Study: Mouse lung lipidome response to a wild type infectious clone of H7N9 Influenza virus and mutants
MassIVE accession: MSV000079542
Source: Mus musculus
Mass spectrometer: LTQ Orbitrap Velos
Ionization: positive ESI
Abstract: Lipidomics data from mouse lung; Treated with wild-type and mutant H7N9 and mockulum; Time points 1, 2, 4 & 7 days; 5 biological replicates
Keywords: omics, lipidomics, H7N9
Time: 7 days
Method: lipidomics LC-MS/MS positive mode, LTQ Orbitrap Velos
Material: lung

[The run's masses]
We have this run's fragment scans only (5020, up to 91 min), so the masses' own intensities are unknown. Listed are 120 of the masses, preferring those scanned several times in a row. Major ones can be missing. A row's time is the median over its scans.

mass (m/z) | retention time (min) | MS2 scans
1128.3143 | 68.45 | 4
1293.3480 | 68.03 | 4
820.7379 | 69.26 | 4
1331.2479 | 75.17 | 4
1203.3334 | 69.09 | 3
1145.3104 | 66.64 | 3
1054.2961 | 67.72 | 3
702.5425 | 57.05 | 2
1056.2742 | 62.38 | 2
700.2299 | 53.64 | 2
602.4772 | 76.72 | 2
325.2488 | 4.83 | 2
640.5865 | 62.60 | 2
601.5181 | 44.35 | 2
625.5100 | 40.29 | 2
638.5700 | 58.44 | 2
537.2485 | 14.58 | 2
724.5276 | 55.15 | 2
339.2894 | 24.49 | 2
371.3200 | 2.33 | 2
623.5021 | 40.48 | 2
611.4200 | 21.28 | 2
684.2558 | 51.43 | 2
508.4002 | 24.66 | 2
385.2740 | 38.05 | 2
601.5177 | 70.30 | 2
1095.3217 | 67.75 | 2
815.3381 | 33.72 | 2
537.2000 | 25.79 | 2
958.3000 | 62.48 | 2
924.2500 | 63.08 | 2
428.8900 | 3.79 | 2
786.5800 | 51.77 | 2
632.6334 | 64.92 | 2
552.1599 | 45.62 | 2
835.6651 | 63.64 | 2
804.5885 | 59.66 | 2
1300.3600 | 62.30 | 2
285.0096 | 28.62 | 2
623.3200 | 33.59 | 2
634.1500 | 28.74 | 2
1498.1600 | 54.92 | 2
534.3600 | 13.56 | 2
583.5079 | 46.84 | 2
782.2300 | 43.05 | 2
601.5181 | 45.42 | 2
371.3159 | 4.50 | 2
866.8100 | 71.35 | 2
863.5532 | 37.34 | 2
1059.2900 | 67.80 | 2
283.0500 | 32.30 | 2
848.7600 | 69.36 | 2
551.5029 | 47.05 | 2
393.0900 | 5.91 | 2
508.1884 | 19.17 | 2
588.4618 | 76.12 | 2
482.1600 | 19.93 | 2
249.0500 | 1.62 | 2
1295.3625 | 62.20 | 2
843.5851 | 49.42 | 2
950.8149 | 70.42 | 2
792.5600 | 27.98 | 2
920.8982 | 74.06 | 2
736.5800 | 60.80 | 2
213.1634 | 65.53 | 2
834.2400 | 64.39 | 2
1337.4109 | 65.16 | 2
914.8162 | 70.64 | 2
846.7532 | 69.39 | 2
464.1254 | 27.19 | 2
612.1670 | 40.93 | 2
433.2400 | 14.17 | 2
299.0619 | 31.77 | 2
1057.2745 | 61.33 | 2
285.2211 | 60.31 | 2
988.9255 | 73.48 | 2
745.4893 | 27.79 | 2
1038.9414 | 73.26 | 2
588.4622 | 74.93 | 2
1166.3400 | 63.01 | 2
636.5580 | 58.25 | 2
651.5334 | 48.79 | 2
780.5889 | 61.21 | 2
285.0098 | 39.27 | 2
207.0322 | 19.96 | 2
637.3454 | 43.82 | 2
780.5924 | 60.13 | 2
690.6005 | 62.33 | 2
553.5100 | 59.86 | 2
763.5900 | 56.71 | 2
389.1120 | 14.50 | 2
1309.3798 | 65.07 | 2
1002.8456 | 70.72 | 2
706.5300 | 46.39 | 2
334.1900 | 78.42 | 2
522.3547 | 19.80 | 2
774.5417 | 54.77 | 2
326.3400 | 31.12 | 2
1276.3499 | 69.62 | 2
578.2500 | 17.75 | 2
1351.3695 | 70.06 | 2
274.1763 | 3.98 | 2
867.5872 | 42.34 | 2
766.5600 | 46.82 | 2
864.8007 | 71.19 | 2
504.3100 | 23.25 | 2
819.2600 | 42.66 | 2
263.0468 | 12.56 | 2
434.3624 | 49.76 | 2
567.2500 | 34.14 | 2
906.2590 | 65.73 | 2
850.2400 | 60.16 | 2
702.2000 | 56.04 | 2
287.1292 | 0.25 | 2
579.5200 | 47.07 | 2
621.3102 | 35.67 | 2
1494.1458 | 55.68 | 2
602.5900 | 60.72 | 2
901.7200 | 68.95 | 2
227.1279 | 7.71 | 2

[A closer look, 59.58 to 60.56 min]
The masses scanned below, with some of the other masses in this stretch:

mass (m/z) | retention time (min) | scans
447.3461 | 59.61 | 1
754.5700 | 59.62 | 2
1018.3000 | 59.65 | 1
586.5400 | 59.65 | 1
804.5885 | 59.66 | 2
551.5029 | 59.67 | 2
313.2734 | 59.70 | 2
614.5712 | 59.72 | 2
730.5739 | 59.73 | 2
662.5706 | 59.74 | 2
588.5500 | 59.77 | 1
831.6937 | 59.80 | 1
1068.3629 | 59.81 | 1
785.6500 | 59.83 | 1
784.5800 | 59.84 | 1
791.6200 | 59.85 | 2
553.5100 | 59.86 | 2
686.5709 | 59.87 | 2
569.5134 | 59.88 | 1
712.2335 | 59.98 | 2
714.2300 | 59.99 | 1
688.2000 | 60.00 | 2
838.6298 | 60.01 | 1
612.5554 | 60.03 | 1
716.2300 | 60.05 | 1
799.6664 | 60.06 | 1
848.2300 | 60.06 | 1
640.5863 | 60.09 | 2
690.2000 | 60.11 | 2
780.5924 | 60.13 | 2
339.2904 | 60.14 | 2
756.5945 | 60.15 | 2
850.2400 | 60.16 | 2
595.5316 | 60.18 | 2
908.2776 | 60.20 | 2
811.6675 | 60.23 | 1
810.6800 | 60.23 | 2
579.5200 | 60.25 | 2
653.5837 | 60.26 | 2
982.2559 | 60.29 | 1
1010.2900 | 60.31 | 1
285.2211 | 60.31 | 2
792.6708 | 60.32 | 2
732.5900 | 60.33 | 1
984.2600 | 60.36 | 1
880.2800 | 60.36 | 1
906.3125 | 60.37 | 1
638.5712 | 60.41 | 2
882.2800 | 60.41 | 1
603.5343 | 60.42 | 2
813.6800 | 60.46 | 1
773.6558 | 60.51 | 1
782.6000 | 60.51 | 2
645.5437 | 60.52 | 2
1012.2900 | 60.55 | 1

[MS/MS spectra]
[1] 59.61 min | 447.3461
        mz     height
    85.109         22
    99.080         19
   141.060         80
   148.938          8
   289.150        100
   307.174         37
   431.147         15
Best ion formula, uncertain: C28H47O4+. Much of the strong signal is not assigned to this ion.

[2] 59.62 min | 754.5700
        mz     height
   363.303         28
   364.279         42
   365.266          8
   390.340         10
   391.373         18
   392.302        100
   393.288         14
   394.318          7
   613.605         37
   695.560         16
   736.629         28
Best ion formula, uncertain: C43H81NO7P+. This scan alone may not settle the call.

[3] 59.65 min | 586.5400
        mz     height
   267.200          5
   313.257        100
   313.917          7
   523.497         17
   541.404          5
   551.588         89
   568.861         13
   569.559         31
Best ion formula, uncertain: C35H72NO5+. Much of the strong signal is not assigned to this ion.

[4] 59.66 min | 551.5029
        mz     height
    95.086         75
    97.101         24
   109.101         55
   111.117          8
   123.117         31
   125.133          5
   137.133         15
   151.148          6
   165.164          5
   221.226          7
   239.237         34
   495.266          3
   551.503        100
Ion formula C35H67O4+; adduct and structure open.
Peak assignments: 95.086 C7H11+; 97.101 C7H13+; 109.101 C8H13+; 111.117 C8H15+; 123.117 C9H15+; 125.133 C9H17+; 137.133 C10H17+; 151.148 C11H19+; 165.164 C12H21+; 221.226 C16H29+; 239.237 C16H31O+; 551.503 precursor

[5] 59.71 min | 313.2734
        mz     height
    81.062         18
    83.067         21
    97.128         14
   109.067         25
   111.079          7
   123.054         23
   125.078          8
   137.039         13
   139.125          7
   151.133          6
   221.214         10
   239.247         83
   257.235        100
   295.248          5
Ion formula C19H37O3+; adduct and structure open. This scan alone may not settle the call. Much of the strong signal is not assigned to this ion.

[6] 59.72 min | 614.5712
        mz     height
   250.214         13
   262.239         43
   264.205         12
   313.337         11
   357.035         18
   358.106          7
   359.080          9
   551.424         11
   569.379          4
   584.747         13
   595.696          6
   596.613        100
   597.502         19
Best ion formula, uncertain: C37H76NO5+. Much of the strong signal is not assigned to this ion.

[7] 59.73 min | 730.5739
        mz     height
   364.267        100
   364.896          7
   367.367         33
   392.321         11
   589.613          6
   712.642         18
Ion formula C41H81NO7P+; adduct and structure open. This scan alone may not settle the call.

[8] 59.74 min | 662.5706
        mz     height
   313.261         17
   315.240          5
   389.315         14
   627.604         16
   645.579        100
Best ion formula, uncertain: C41H76NO5+. Much of the strong signal is not assigned to this ion.

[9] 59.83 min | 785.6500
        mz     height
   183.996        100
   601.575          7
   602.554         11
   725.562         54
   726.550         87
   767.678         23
Best ion formula, uncertain: C45H90N2O6P+. This scan alone may not settle the call. Much of the strong signal is not assigned to this ion.

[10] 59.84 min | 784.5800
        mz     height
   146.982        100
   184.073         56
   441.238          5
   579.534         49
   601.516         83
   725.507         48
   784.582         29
Best ion formula, uncertain: C42H84NNaO8P+.
Peak assignments: 146.982 C2H5NaO4P+; 441.238 C21H39NaO6P+; 601.516 C37H70NaO4+; 725.507 C39H75NaO8P+ (loss of C3H9N); 784.582 precursor

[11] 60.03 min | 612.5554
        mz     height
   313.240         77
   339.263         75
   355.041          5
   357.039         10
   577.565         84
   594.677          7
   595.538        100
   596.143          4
Best ion formula, uncertain: C37H74NO5+. This scan alone may not settle the call. Much of the strong signal is not assigned to this ion.

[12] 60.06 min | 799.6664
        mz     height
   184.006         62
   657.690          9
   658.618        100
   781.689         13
A weak lead: PE-Cer 44:2;O2, C46H91N2O6P, [M+H]+. This scan alone may not settle the call.

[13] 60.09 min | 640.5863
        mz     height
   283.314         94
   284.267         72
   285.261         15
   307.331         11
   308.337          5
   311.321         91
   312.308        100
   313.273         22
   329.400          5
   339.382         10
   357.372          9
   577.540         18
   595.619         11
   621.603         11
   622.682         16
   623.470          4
Best ion formula, uncertain: C39H78NO5+.

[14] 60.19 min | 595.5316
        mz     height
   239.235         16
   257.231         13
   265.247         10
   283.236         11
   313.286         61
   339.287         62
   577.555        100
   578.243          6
Best ion formula, uncertain: C37H71O5+. This scan alone may not settle the call.

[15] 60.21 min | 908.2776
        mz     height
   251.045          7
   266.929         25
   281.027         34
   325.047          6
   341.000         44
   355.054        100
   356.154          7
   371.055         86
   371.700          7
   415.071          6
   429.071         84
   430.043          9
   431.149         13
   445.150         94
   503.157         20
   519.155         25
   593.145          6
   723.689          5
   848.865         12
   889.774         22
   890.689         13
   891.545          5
Likely siloxane background ion. This scan alone may not settle the call.

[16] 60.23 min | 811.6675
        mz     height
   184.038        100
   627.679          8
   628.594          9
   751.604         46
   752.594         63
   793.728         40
Best ion formula, uncertain: C45H93N2NaO6P+. This scan alone may not settle the call.
Peak assignments: 752.594 C42H84NNaO6P+ (loss of C3H9N)

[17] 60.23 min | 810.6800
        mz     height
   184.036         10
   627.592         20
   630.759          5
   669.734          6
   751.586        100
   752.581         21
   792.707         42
Best ion formula, uncertain: C48H92NO8+. This scan alone may not settle the call. Much of the strong signal is not assigned to this ion.

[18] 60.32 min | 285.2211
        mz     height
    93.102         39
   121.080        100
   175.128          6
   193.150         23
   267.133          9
Ion formula C20H29O+; adduct and structure open. This scan alone may not settle the call. Much of the strong signal is not assigned to this ion.

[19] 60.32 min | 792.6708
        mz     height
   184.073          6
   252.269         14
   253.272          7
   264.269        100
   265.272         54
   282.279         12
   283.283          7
A weak lead: HexCer 42:2;O2, C48H91NO8, [M+H-H2O]+.
Peak assignments: 252.269 C17H34N+; 264.269 C18H34N+; 282.279 C18H36NO+

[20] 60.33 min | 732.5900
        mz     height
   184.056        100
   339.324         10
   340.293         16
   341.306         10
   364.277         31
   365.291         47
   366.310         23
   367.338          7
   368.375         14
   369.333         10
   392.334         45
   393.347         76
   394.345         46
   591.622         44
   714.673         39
Best ion formula, uncertain: C41H83NO7P+. This scan alone may not settle the call.

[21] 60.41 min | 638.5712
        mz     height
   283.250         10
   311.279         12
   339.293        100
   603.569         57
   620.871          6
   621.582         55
Best ion formula, uncertain: C39H76NO5+. Much of the strong signal is not assigned to this ion.

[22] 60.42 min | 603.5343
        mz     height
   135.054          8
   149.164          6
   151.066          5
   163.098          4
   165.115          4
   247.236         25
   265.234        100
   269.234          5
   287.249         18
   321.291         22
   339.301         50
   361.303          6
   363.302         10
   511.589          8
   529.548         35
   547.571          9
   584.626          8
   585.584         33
Best ion formula, uncertain: C39H71O4+. This scan alone may not settle the call. Much of the strong signal is not assigned to this ion.

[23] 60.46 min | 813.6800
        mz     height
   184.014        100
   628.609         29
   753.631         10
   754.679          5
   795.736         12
Best ion formula, uncertain: C47H94N2O6P+. This ion alone may not settle the call.

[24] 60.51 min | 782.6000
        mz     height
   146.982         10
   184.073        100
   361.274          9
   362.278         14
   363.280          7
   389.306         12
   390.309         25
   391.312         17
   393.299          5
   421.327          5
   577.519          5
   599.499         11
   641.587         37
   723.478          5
Best ion formula, uncertain: C45H85NO7P+.
Peak assignments: 184.073 C5H15NO4P+; 361.274 C23H37O3+; 389.306 C25H41O3+; 393.299 C24H41O4+; 577.519 C37H69O4+; 641.587 C43H77O3+

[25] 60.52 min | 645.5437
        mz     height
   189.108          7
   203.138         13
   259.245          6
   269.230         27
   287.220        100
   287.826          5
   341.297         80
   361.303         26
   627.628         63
Ion formula C41H73O5+; adduct and structure open. This scan alone may not settle the call.

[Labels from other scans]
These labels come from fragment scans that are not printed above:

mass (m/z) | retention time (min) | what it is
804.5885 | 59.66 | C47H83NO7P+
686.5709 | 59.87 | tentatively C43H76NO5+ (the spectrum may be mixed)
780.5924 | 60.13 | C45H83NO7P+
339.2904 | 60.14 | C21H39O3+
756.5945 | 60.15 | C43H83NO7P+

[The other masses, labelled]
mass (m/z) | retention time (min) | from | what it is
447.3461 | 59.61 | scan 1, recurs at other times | tentatively C28H47O4+ (the spectrum may be mixed) (perhaps background, or a peak's tail)
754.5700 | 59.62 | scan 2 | tentatively C43H81NO7P+
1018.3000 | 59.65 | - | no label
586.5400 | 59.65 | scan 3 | tentatively C35H72NO5+ (the spectrum may be mixed)
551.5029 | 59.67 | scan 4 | C35H67O4+
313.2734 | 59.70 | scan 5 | probably C19H37O3+ (the spectrum may be mixed)
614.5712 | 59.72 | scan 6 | tentatively C37H76NO5+ (the spectrum may be mixed)
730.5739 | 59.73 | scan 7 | probably C41H81NO7P+
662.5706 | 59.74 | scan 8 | tentatively C41H76NO5+ (the spectrum may be mixed)
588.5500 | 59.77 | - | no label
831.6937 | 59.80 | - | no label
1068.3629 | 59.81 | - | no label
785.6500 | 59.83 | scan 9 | tentatively C45H90N2O6P+ (the spectrum may be mixed)
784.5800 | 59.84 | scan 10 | tentatively C42H84NNaO8P+
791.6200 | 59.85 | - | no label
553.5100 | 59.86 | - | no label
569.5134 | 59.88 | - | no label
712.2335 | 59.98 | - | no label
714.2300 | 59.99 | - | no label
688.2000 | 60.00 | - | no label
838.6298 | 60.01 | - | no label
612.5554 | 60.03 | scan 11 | tentatively C37H74NO5+ (the spectrum may be mixed)
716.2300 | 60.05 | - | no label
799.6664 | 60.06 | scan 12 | tentatively PE-Cer 44:2;O2, C46H91N2O6P [M+H]+
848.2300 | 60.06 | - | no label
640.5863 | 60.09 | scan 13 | tentatively C39H78NO5+
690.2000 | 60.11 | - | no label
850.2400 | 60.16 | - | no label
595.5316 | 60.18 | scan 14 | tentatively C37H71O5+
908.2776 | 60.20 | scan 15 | probably a siloxane background ion
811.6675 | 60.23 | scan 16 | tentatively C45H93N2NaO6P+
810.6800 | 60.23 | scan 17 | tentatively C48H92NO8+ (the spectrum may be mixed)
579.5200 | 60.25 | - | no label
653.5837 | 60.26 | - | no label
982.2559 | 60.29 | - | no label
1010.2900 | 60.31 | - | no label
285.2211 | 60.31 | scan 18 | probably C20H29O+ (the spectrum may be mixed)
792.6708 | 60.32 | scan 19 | tentatively HexCer 42:2;O2, C48H91NO8 [M+H-H2O]+
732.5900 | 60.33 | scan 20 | tentatively C41H83NO7P+
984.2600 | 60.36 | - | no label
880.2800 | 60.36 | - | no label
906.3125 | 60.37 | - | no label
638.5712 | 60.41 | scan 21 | tentatively C39H76NO5+ (the spectrum may be mixed)
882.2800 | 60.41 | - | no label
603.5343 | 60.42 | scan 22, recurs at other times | tentatively C39H71O4+ (the spectrum may be mixed) (perhaps background, or a peak's tail)
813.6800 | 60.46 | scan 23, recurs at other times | tentatively C47H94N2O6P+ (perhaps background, or a peak's tail)
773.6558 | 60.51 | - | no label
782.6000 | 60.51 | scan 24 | tentatively C45H85NO7P+
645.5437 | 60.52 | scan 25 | probably C41H73O5+
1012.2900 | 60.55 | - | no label